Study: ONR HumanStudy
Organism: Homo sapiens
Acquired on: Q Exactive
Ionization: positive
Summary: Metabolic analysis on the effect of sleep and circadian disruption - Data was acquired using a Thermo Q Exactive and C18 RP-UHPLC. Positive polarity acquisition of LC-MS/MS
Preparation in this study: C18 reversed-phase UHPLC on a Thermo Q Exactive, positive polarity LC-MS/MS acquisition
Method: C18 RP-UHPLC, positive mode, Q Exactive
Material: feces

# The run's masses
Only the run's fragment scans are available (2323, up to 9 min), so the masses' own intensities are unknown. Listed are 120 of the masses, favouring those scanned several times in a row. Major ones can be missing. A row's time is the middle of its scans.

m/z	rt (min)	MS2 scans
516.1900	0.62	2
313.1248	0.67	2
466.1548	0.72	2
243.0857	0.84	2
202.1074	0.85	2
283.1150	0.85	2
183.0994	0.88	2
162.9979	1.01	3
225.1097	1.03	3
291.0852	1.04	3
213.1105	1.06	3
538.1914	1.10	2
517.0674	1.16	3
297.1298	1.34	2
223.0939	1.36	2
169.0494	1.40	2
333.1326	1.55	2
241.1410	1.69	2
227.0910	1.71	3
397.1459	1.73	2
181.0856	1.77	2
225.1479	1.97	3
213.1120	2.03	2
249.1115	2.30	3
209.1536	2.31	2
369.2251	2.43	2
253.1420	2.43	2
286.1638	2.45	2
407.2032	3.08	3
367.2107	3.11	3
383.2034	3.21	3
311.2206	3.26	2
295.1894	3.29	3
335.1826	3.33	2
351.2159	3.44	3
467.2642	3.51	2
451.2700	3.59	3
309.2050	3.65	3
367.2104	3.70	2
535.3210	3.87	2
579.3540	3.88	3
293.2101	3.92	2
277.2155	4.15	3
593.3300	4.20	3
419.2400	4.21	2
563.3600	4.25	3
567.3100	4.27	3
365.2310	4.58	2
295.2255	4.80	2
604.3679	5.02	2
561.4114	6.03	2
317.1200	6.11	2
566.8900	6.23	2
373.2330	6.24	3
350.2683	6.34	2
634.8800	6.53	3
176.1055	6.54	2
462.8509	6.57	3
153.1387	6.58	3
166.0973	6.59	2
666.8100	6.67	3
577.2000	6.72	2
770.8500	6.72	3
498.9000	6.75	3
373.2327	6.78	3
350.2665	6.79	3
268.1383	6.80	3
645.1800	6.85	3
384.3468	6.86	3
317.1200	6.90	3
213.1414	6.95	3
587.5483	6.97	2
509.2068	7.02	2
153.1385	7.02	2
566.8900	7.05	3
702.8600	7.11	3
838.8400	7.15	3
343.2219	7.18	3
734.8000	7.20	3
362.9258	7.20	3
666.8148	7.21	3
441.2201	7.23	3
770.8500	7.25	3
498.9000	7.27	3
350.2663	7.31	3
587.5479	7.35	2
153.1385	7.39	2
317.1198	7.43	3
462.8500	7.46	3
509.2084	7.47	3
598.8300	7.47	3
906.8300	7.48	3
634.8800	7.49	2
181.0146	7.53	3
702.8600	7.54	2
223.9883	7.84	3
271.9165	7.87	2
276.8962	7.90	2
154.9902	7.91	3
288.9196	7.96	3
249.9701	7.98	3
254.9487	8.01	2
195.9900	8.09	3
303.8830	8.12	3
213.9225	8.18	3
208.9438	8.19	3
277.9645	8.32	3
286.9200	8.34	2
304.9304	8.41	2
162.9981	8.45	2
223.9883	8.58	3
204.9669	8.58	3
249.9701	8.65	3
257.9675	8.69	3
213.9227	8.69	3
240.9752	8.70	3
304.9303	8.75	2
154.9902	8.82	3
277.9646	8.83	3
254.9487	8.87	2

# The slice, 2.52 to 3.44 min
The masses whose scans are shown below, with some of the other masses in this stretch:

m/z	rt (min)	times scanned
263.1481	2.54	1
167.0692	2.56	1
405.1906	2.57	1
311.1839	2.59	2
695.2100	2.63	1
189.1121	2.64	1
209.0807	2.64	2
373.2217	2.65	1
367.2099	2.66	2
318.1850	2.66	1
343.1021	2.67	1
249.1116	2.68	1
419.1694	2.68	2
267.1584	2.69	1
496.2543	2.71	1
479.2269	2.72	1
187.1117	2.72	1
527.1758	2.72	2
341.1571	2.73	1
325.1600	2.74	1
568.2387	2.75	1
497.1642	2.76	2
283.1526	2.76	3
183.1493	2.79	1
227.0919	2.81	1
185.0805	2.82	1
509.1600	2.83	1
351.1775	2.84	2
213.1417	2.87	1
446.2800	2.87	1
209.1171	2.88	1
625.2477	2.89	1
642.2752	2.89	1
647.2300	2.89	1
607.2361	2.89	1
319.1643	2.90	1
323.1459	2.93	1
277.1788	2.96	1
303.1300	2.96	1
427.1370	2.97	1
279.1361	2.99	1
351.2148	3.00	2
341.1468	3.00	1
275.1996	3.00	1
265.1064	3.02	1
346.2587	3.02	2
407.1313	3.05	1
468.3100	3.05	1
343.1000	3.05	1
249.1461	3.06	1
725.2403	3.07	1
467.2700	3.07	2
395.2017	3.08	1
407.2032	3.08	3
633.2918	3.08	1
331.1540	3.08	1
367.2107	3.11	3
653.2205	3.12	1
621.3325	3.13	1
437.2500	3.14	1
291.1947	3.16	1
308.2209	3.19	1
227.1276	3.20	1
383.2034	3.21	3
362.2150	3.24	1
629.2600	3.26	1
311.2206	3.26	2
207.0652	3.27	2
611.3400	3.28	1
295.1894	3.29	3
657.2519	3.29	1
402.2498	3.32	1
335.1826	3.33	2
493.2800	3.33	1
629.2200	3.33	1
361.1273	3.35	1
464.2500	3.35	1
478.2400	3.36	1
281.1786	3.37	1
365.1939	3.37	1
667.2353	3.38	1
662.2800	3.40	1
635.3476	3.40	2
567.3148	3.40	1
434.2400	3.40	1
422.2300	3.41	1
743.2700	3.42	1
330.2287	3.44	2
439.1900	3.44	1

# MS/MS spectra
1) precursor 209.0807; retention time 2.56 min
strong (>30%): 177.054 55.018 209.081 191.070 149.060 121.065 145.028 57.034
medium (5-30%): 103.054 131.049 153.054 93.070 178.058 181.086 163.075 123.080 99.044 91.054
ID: Tentative: Sinapaldehyde (C11H12O4, [M+H]+), COc1cc(C=CC=O)cc(OC)c1O, or a close isomer.
Peaks: 55.018 = C3H3O+ loss of C8H10O3; 91.054 = C7H7+ loss of C4H6O4; 93.070 = C7H9+ loss of C4H4O4; 103.054 = C8H7+ loss of C3H6O4; 121.065 = C8H9O+ loss of C3H4O3; 131.049 = C9H7O+ loss of C2H6O3; 145.028 = C9H5O2+; 149.060 = C9H9O2+ loss of C2H4O2; 153.054 = C8H9O3+ loss of C3H4O; 177.054 = C10H9O3+ loss of CH4O; 191.070 = C11H11O3+ loss of H2O; 209.081 = C11H13O4+ (precursor)

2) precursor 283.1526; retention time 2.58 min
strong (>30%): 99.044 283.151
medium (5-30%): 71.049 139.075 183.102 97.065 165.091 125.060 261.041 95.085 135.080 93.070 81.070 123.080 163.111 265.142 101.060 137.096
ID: The ion is C15H23O5+.
Peaks: 71.049 = C4H7O+; 81.070 = C6H9+; 93.070 = C7H9+ loss of C8H14O5; 95.085 = C7H11+ loss of C8H12O5; 97.065 = C6H9O+ loss of C9H14O4; 99.044 = C5H7O2+ loss of C10H16O3; 101.060 = C5H9O2+ loss of C10H14O3; 125.060 = C7H9O2+ loss of C8H14O3; 135.080 = C9H11O+ loss of C6H12O4; 137.096 = C9H13O+ loss of C6H10O4; 139.075 = C8H11O2+ loss of C7H12O3; 163.111 = C11H15O+ loss of C4H8O4; 165.091 = C10H13O2+ loss of C5H10O3; 183.102 = C10H15O3+ loss of C5H8O2; 265.142 = C15H21O4+ loss of H2O; 283.151 = C15H23O5+ (precursor)
Ranked candidates for C15H22O5 [M+H]+: 2,5,8,11,14-Pentadecanepentone, CC(=O)CCC(=O)CCC(=O)CCC(=O)CCC(C)=O: 13%; 4,4-bis(2-oxopropyl)nonane-2,5,8-trione, CC(=O)CCC(=O)C(CC(C)=O)(CC(C)=O)CC(C)=O: 7%; none of these: 80%

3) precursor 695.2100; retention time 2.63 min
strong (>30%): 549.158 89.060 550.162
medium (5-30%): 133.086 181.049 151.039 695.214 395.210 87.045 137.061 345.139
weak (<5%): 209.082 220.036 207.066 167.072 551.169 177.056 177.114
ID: Tentative composition C30H40NaO17+. Another ion of the same compound would help confirm this.
Peaks: 87.045 = C4H7O2+; 89.060 = C4H9O2+; 133.086 = C6H13O3+; 151.039 = C8H7O3+; 181.049 = C9H9O4+; 207.066 = C11H11O4+; 209.082 = C11H13O4+; 345.139 = C12H25O11+; 549.158 = C24H30NaO13+ loss of C6H10O4; 695.214 = C30H40NaO17+ (precursor)

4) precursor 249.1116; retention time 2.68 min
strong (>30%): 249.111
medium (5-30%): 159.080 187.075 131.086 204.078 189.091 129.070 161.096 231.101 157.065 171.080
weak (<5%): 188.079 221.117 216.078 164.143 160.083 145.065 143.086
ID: The ion is C14H17O4+.
Peaks: 129.070 = C10H9+ loss of C4H8O4; 131.086 = C10H11+ loss of C4H6O4; 143.086 = C11H11+ loss of C3H6O4; 145.065 = C10H9O+ loss of C4H8O3; 157.065 = C11H9O+ loss of C3H8O3; 159.080 = C11H11O+ loss of C3H6O3; 161.096 = C11H13O+ loss of C3H4O3; 171.080 = C12H11O+ loss of C2H6O3; 187.075 = C12H11O2+ loss of C2H6O2; 189.091 = C12H13O2+ loss of C2H4O2; 221.117 = C13H17O3+ loss of CO; 231.101 = C14H15O3+ loss of H2O; 249.111 = C14H17O4+ (precursor)

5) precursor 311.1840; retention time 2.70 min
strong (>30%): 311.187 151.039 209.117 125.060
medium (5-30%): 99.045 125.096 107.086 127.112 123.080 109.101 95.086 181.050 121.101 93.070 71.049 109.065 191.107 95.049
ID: The ion is C17H27O5+. Another ion of the same compound would help confirm this.
Peaks: 71.049 = C4H7O+; 93.070 = C7H9+; 95.049 = C6H7O+; 95.086 = C7H11+; 99.045 = C5H7O2+; 107.086 = C8H11+; 109.065 = C7H9O+; 109.101 = C8H13+; 125.060 = C7H9O2+ loss of C10H18O3; 127.112 = C8H15O+ loss of C9H12O4; 151.039 = C8H7O3+ loss of C9H20O2; 181.050 = C9H9O4+ loss of C8H18O; 191.107 = C12H15O2+ loss of C5H12O3; 209.117 = C12H17O3+ loss of C5H10O2; 311.187 = C17H27O5+ (precursor)

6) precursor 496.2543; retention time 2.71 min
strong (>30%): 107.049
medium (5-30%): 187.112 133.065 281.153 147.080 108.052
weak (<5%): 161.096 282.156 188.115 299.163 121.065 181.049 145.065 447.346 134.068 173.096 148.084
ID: Tentatively OCC1OC(OC(CCc2ccc(O)cc2)CC(O)CCc2ccc(O)cc2)C(O)C(O)C1O or a related isomer (C25H34O9, [M+NH4]+).
Peaks: 107.049 = C7H7O+; 133.065 = C9H9O+; 147.080 = C10H11O+; 161.096 = C11H13O+; 187.112 = C13H15O+

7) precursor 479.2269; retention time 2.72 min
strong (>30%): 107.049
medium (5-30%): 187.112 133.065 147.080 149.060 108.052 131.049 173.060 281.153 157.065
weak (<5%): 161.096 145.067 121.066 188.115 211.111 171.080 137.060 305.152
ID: Elutes with scan 6, and the two masses fit one molecule, C25H34O9, as [M+NH4]+ there and [M+H]+ here. Tentatively OCC1OC(OC(CCc2ccc(O)cc2)CC(O)CCc2ccc(O)cc2)C(O)C(O)C1O or a related isomer (C25H34O9, [M+H]+).
Peaks: 107.049 = C7H7O+; 121.066 = C8H9O+; 131.049 = C9H7O+; 133.065 = C9H9O+; 147.080 = C10H11O+; 149.060 = C9H9O2+; 157.065 = C11H9O+; 161.096 = C11H13O+; 173.060 = C11H9O2+; 187.112 = C13H15O+; 281.153 = C19H21O2+ loss of C6H14O7

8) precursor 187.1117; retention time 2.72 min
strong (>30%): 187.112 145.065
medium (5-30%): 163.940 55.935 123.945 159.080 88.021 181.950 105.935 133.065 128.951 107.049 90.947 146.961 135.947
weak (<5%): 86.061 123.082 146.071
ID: The ion is C13H15O+. A better scan would help confirm this.

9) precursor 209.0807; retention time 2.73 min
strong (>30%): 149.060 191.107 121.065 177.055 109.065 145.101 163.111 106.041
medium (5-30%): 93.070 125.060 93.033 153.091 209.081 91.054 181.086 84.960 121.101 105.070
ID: The ion is C11H13O4+.
Peaks: 91.054 = C7H7+ loss of C4H6O4; 93.033 = C6H5O+ loss of C5H8O3; 93.070 = C7H9+ loss of C4H4O4; 105.070 = C8H9+ loss of C3H4O4; 109.065 = C7H9O+ loss of C4H4O3; 121.065 = C8H9O+ loss of C3H4O3; 125.060 = C7H9O2+ loss of C4H4O2; 149.060 = C9H9O2+ loss of C2H4O2; 153.091 = C9H13O2+ loss of C2O2; 177.055 = C10H9O3+ loss of CH4O; 181.086 = C10H13O3+ loss of CO; 209.081 = C11H13O4+ (precursor)
Ranked candidates: Genipin, COC(=O)C1=COC(O)C2C(CO)=CCC12 as [M+H-H2O]+: 46%; COC(=O)C1=COC(=O)C2C(C)=CCC12 as [M+H]+: 4%; none of these: 50%

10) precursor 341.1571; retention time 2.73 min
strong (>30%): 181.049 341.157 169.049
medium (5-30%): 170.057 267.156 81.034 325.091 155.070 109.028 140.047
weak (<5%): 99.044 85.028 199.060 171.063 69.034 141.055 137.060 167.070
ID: Tentative composition C15H26NaO7+. Another ion of the same compound would help confirm this.
Peaks: 81.034 = C5H5O+; 85.028 = C4H5O2+; 99.044 = C5H7O2+; 109.028 = C6H5O2+; 155.070 = C8H11O3+ loss of C7H15NaO4; 169.049 = C8H9O4+; 181.049 = C9H9O4+; 267.156 = C13H24NaO4+ loss of C2H2O3; 341.157 = C15H26NaO7+ (precursor)

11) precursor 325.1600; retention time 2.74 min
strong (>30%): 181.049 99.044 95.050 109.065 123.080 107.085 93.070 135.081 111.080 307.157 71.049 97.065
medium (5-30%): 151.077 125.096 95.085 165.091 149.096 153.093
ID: Tentative composition C17H25O6+.
Peaks: 71.049 = C4H7O+; 93.070 = C7H9+; 95.050 = C6H7O+; 95.085 = C7H11+; 97.065 = C6H9O+; 99.044 = C5H7O2+; 107.085 = C8H11+; 109.065 = C7H9O+; 111.080 = C7H11O+; 135.081 = C9H11O+ loss of C8H14O5; 149.096 = C10H13O+ loss of C7H12O5; 165.091 = C10H13O2+ loss of C7H12O4; 181.049 = C9H9O4+ loss of C8H16O2

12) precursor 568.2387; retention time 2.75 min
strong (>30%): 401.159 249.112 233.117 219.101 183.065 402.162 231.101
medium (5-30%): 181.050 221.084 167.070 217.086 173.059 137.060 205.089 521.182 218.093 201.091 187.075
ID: Tentative composition C27H38NO12+.
Peaks: 137.060 = C8H9O2+; 167.070 = C9H11O3+; 173.059 = C11H9O2+; 181.050 = C9H9O4+; 183.065 = C9H11O4+; 187.075 = C12H11O2+; 201.091 = C13H13O2+; 217.086 = C13H13O3+; 219.101 = C13H15O3+; 231.101 = C14H15O3+; 233.117 = C14H17O3+; 249.112 = C14H17O4+; 401.159 = C22H25O7+ loss of C5H13NO5

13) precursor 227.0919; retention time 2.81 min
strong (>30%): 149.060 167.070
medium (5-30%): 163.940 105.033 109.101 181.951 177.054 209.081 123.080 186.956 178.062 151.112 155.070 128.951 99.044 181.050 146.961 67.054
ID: Tentative composition C11H15O5+.
Peaks: 67.054 = C5H7+ loss of C6H8O5; 99.044 = C5H7O2+ loss of C6H8O3; 105.033 = C7H5O+ loss of C4H10O4; 109.101 = C8H13+ loss of C3H2O5; 149.060 = C9H9O2+ loss of C2H6O3; 155.070 = C8H11O3+ loss of C3H4O2; 167.070 = C9H11O3+ loss of C2H4O2; 177.054 = C10H9O3+; 181.050 = C9H9O4+ loss of C2H6O; 209.081 = C11H13O4+ loss of H2O
Ranked candidates for C11H14O5 [M+H]+: Genipin, COC(=O)C1=COC(O)C2C(CO)=CCC12: 22%; COC(=O)C1=COC(O)C2C1CC1OC12C: 6%; none of these: 72%

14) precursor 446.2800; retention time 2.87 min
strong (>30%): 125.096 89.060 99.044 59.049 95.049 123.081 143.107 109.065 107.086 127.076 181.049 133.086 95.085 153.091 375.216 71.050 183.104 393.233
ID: Small ions: 107.086 C8H11+, 95.085 C7H11+, 89.060 C4H9O2+, 59.049 C3H7O+. Often a marker: 89.060 (polyethylene glycol unit); isomers are possible. No confident formula. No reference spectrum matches.

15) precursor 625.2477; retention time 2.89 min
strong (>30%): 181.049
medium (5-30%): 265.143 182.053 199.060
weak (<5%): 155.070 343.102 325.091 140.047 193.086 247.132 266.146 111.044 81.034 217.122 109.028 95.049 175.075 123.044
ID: Tentatively COc1cc(C(=O)OCC2OC(OC3CC4(C)COC(C)(C3)C4(O)C=CC(C)=CC(=O)O)C(O)C(O)C2O)cc(OC)c1O or a related isomer (C30H40O14, [M+H]+). Class: Tannins.
Peaks: 155.070 = C8H11O3+; 181.049 = C9H9O4+; 199.060 = C9H11O5+; 265.143 = C15H21O4+

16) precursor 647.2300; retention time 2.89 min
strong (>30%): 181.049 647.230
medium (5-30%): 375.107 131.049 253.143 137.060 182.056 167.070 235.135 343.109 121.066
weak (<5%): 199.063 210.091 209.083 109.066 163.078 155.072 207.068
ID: Elutes with scan 15, and together they fit one molecule, C30H40O14, as [M+H]+ there and [M+Na]+ here. So this ion is probably C30H40NaO14+.
Peaks: 109.066 = C7H9O+; 121.066 = C8H9O+; 131.049 = C9H7O+; 137.060 = C8H9O2+; 167.070 = C9H11O3+; 181.049 = C9H9O4+; 647.230 = C30H40NaO14+ (precursor)
Ranked candidates for C30H40O14 [M+Na]+: COc1cc(C(=O)OCC2OC(OC3CC4(C)COC(C)(C3)C4(O)C=CC(C)=CC(=O)O)C(O)C(O)C2O)cc(OC)c1O: 40%; none of these: 60%

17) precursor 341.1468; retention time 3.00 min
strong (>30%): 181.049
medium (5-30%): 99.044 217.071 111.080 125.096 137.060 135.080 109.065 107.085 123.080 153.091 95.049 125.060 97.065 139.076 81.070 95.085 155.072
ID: Small ions: 107.085 C8H11+, 81.070 C6H9+. No confident formula. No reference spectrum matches.

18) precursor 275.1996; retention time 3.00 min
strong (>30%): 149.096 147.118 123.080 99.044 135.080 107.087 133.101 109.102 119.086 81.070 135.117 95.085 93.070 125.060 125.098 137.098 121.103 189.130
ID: Small ions: 135.117 C10H15+, 133.101 C10H13+, 119.086 C9H11+, 109.102 C8H13+, 107.087 C8H11+, 95.085 C7H11+, 93.070 C7H9+, 81.070 C6H9+. No confident formula. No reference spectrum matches.

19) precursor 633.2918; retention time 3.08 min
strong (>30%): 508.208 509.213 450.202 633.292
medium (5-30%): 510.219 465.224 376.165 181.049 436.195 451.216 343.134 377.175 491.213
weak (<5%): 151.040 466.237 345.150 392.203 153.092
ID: Tentative composition C34H41N4O8+.
Peaks: 151.040 = C8H7O3+; 343.134 = C23H19O3+; 345.150 = C23H21O3+; 376.165 = C22H22N3O3+; 436.195 = C22H30NO8+ loss of C12H11N3; 450.202 = C25H28N3O5+ loss of C9H13NO3; 509.213 = C29H33O8+ loss of C5H8N4; 633.292 = C34H41N4O8+ (precursor)

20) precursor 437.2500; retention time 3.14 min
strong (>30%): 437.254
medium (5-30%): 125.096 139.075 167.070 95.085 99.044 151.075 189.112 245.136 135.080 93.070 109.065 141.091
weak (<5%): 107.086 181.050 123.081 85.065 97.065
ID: Ranked ion formulas (unconfirmed): C24H37O7+, score 0.55; C19H37N2O9+, score 0.18; C22H38NaO7+, score 0.14. The first would be C24H36O7 as [M+H]+. If C24H37O7+: assigned ions: 245.136 C12H21O5+, 189.112 C9H17O4+, 181.050 C9H9O4+, 167.070 C9H11O3+, 151.075 C9H11O2+, 141.091 C8H13O2+, 139.075 C8H11O2+, 135.080 C9H11O+, 109.065 C7H9O+, 107.086 C8H11+, 99.044 C5H7O2+, 97.065 C6H9O+, 95.085 C7H11+, 93.070 C7H9+, 85.065 C5H9O+. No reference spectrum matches.

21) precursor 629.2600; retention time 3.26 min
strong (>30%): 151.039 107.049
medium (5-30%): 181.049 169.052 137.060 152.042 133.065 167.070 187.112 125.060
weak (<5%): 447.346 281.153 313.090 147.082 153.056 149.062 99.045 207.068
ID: Ion C33H41O12+, likely [M+H]+ of C33H40O12; structure open.
Peaks: 107.049 = C7H7O+; 125.060 = C7H9O2+; 133.065 = C9H9O+; 137.060 = C8H9O2+; 151.039 = C8H7O3+; 167.070 = C9H11O3+; 181.049 = C9H9O4+; 187.112 = C13H15O+; 281.153 = C19H21O2+; 313.090 = C14H17O8+
Ranked candidates for C33H40O12 [M+H]+: COc1cc(C(=O)OCC2OC(OC(CCc3ccc(O)cc3)CC(O)CCc3ccc(O)cc3)C(O)C(O)C2O)ccc1O (in silico): 19%; none of these: 81%

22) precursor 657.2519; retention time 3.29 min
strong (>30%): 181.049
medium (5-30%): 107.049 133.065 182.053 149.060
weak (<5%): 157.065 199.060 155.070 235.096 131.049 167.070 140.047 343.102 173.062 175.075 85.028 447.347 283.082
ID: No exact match. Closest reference: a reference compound, O=C(CCc1ccc(O)cc1)CC(CCc1ccc(O)cc1)OC1OC(COC(=O)C=Cc2ccc(O)cc2)C(O)C(O)C1O ([M+H]+ 623.2487), shifted by +34.0055 (+H2O2). So [M+H]+ of C34H40O13. Reads as two hydroxyls across a double bond. Treat the relationship as a lead only.
Peaks: 85.028 = C4H5O2+; 107.049 = C7H7O+; 131.049 = C9H7O+; 133.065 = C9H9O+; 149.060 = C9H9O2+; 157.065 = C11H9O+; 167.070 = C9H11O3+; 175.075 = C11H11O2+; 181.049 = C9H9O4+; 199.060 = C9H11O5+; 283.082 = C13H15O7+

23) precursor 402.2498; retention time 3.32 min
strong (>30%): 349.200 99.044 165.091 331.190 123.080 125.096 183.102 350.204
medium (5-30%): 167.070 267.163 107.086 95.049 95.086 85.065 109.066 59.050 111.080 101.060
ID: The ion is C20H36NO7+.
Peaks: 59.050 = C3H7O+; 85.065 = C5H9O+; 95.049 = C6H7O+; 95.086 = C7H11+; 99.044 = C5H7O2+; 101.060 = C5H9O2+; 107.086 = C8H11+; 109.066 = C7H9O+; 111.080 = C7H11O+; 165.091 = C10H13O2+; 167.070 = C9H11O3+; 183.102 = C10H15O3+; 331.190 = C20H27O4+; 349.200 = C20H29O5+ loss of 2 H2O + NH3

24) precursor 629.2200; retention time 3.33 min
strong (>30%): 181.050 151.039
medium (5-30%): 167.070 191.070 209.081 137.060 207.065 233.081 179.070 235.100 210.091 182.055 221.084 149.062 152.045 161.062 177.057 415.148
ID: Ion C32H37O13+, likely [M+H]+ of C32H36O13; structure open. Class: Furanoid lignans.
Peaks: 137.060 = C8H9O2+; 151.039 = C8H7O3+; 167.070 = C9H11O3+; 179.070 = C10H11O3+; 181.050 = C9H9O4+; 191.070 = C11H11O3+; 207.065 = C11H11O4+; 209.081 = C11H13O4+; 233.081 = C13H13O4+; 415.148 = C15H27O13+

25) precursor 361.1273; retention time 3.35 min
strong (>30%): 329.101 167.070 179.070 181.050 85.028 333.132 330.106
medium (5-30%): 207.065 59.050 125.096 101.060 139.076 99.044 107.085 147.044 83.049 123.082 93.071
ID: Ion C19H21O7+, likely [M+H]+ of C19H20O7; structure open.
Peaks: 59.050 = C3H7O+; 83.049 = C5H7O+; 85.028 = C4H5O2+; 93.071 = C7H9+; 99.044 = C5H7O2+; 101.060 = C5H9O2+; 107.085 = C8H11+; 139.076 = C8H11O2+; 147.044 = C9H7O2+; 167.070 = C9H11O3+ loss of C10H10O4; 179.070 = C10H11O3+ loss of C9H10O4; 181.050 = C9H9O4+ loss of C10H12O3; 207.065 = C11H11O4+ loss of C8H10O3; 329.101 = C18H17O6+ loss of CH4O; 333.132 = C18H21O6+ loss of CO

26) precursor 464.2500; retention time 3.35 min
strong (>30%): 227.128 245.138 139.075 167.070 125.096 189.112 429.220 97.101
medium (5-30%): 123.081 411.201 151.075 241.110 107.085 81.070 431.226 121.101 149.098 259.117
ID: The ion is C21H38NO10+.
Peaks: 81.070 = C6H9+; 97.101 = C7H13+; 107.085 = C8H11+; 139.075 = C8H11O2+; 151.075 = C9H11O2+; 167.070 = C9H11O3+; 189.112 = C9H17O4+; 227.128 = C12H19O4+; 245.138 = C12H21O5+; 259.117 = C12H19O6+; 411.201 = C21H31O8+ loss of 2 H2O + NH3

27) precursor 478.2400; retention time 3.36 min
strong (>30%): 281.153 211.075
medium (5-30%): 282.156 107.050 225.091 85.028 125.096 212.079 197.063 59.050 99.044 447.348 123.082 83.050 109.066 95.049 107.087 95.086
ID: Ion C25H36NO8+, likely [M+NH4]+ of C25H32O8; structure open.
Peaks: 59.050 = C3H7O+; 83.050 = C5H7O+; 85.028 = C4H5O2+; 95.049 = C6H7O+; 95.086 = C7H11+; 99.044 = C5H7O2+; 107.050 = C7H7O+; 107.087 = C8H11+; 109.066 = C7H9O+; 211.075 = C14H11O2+; 225.091 = C15H13O2+; 281.153 = C19H21O2+ loss of C6H15NO6

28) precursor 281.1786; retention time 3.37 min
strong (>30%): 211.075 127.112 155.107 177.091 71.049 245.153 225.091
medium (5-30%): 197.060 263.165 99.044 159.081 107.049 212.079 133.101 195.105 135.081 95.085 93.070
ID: Small ions: 133.101 C10H13+, 95.085 C7H11+, 93.070 C7H9+. No confident formula. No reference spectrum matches.

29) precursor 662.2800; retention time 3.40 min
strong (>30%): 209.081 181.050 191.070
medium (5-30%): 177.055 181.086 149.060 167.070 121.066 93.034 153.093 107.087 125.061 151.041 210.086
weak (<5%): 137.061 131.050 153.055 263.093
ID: Ion C33H44NO13+, likely [M+NH4]+ of C33H40O13; structure open.
Peaks: 93.034 = C6H5O+; 107.087 = C8H11+; 121.066 = C8H9O+; 131.050 = C9H7O+; 137.061 = C8H9O2+; 149.060 = C9H9O2+; 153.055 = C8H9O3+; 167.070 = C9H11O3+; 177.055 = C10H9O3+; 181.050 = C9H9O4+; 181.086 = C10H13O3+; 191.070 = C11H11O3+; 209.081 = C11H13O4+

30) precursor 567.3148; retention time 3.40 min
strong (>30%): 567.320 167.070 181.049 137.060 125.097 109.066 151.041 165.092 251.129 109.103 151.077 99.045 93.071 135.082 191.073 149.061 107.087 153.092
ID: Small ions: 153.092 C9H13O2+, 109.103 C8H13+, 109.066 C7H9O+, 107.087 C8H11+, 93.071 C7H9+. No confident formula. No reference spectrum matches.

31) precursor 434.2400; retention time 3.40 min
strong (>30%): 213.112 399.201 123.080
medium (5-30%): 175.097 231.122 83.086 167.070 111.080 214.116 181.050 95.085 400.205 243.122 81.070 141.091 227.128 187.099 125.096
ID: Ion C20H36NO9+, likely [M+NH4]+ of C20H32O9; structure open.
Peaks: 81.070 = C6H9+; 83.086 = C6H11+; 95.085 = C7H11+; 111.080 = C7H11O+; 141.091 = C8H13O2+; 167.070 = C9H11O3+; 175.097 = C8H15O4+; 181.050 = C9H9O4+; 213.112 = C11H17O4+; 227.128 = C12H19O4+; 231.122 = C11H19O5+; 243.122 = C12H19O5+ loss of C8H17NO4; 399.201 = C20H31O8+ loss of H2O + NH3

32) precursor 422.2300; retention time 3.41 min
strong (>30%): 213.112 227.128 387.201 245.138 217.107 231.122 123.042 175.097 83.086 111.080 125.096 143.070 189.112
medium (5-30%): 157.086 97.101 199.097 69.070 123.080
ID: Small ions: 97.101 C7H13+, 83.086 C6H11+, 69.070 C5H9+. No confident formula. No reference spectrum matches.

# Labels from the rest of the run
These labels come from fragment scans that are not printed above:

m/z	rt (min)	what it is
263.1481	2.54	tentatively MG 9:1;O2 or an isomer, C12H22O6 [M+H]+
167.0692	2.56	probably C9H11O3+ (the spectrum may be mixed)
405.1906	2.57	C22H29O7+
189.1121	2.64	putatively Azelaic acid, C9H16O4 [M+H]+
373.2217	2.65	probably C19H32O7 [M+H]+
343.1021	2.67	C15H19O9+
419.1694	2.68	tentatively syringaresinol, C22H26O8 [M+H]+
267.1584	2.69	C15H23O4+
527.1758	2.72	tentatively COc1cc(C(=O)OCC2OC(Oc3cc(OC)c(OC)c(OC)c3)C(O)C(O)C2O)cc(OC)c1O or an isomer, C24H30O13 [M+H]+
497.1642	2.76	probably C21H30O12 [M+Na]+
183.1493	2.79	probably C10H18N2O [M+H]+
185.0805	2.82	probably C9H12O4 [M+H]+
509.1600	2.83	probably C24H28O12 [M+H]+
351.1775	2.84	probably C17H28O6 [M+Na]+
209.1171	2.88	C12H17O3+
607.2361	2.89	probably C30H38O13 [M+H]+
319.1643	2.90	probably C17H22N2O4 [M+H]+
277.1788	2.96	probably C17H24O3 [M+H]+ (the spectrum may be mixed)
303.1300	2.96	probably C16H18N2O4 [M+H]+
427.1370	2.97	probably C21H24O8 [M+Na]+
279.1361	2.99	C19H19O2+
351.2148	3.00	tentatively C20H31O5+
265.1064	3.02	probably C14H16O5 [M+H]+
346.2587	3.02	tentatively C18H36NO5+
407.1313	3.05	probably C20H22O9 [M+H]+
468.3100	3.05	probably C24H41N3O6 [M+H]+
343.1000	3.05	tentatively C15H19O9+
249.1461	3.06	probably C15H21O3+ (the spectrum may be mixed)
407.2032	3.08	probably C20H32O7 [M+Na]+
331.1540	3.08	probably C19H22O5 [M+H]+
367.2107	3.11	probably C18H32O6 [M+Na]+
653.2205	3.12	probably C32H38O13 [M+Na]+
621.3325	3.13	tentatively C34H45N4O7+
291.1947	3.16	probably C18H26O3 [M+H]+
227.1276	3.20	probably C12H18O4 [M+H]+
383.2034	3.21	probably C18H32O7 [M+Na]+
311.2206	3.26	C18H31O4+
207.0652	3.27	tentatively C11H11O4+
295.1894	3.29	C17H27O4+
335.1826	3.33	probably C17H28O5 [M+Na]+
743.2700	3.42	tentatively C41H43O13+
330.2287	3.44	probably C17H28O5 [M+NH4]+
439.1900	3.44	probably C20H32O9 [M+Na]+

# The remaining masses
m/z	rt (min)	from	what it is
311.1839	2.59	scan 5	probably C17H27O5+
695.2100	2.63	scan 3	tentatively C30H40NaO17+
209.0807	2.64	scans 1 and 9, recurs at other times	tentatively Sinapaldehyde or an isomer, C11H12O4 [M+H]+ (perhaps background, or a peak's tail)
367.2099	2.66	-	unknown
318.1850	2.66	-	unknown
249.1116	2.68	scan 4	C14H17O4+
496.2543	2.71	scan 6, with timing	probably [M+NH4]+ of the molecule that gives 479.2269 (C25H34O9)
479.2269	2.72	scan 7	tentatively OCC1OC(OC(CCc2ccc(O)cc2)CC(O)CCc2ccc(O)cc2)C(O)C(O)C1O or an isomer, C25H34O9 [M+H]+
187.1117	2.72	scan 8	probably C13H15O+
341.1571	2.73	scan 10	tentatively C15H26NaO7+
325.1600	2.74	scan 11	tentatively C17H25O6+
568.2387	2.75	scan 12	tentatively C27H38NO12+
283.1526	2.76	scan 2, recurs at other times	C15H23O5+ (perhaps background, or a peak's tail)
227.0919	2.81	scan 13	tentatively C11H15O5+
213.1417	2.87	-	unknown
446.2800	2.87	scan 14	unknown
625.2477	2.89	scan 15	tentatively COc1cc(C(=O)OCC2OC(OC3CC4(C)COC(C)(C3)C4(O)C=CC(C)=CC(=O)O)C(O)C(O)C2O)cc(OC)c1O or an isomer, C30H40O14 [M+H]+
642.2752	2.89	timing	probably [M+NH4]+ of the molecule that gives 625.2477 (C30H40O14)
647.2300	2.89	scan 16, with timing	probably [M+Na]+ of the molecule that gives 625.2477 (C30H40O14)
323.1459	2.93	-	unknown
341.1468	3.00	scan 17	unknown
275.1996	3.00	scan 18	unknown
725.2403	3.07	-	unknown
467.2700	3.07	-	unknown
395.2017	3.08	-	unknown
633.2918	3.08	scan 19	tentatively C34H41N4O8+
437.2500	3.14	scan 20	unknown
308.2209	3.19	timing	probably [M+NH4]+ of the molecule that gives 291.1947 (C18H26O3)
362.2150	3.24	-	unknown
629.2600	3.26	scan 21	probably C33H40O12 [M+H]+
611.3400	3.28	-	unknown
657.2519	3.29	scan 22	probably C34H40O13 [M+H]+
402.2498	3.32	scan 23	C20H36NO7+
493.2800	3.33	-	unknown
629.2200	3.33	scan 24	probably C32H36O13 [M+H]+
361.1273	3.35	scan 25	probably C19H20O7 [M+H]+
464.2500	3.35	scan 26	C21H38NO10+
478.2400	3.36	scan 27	probably C25H32O8 [M+NH4]+
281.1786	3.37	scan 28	unknown
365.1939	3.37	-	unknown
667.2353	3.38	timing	probably [M+Na]+ of the molecule that gives 662.2800 (C33H40O13)
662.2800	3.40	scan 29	probably C33H40O13 [M+NH4]+
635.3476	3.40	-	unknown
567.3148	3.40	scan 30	unknown
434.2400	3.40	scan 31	probably C20H32O9 [M+NH4]+
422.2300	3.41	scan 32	unknown

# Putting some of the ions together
- At 2.72 min, 2 masses probably come from one molecule, tentatively OCC1OC(OC(CCc2ccc(O)cc2)CC(O)CCc2ccc(O)cc2)C(O)C(O)C1O or an isomer (C25H34O9): 479.2269 [M+H]+ and 496.2543 [M+NH4]+.
- At 2.89 min, 3 masses probably come from one molecule, tentatively COc1cc(C(=O)OCC2OC(OC3CC4(C)COC(C)(C3)C4(O)C=CC(C)=CC(=O)O)C(O)C(O)C2O)cc(OC)c1O or an isomer (C30H40O14): 625.2477 [M+H]+, 647.2300 [M+Na]+ and 642.2752 [M+NH4]+.
- At 3.16 min, 2 masses probably come from one molecule, C18H26O3: 291.1947 [M+H]+ and 308.2209 [M+NH4]+.
- At 3.40 min, 2 masses probably come from one molecule, C33H40O13: 662.2800 [M+NH4]+ and 667.2353 [M+Na]+.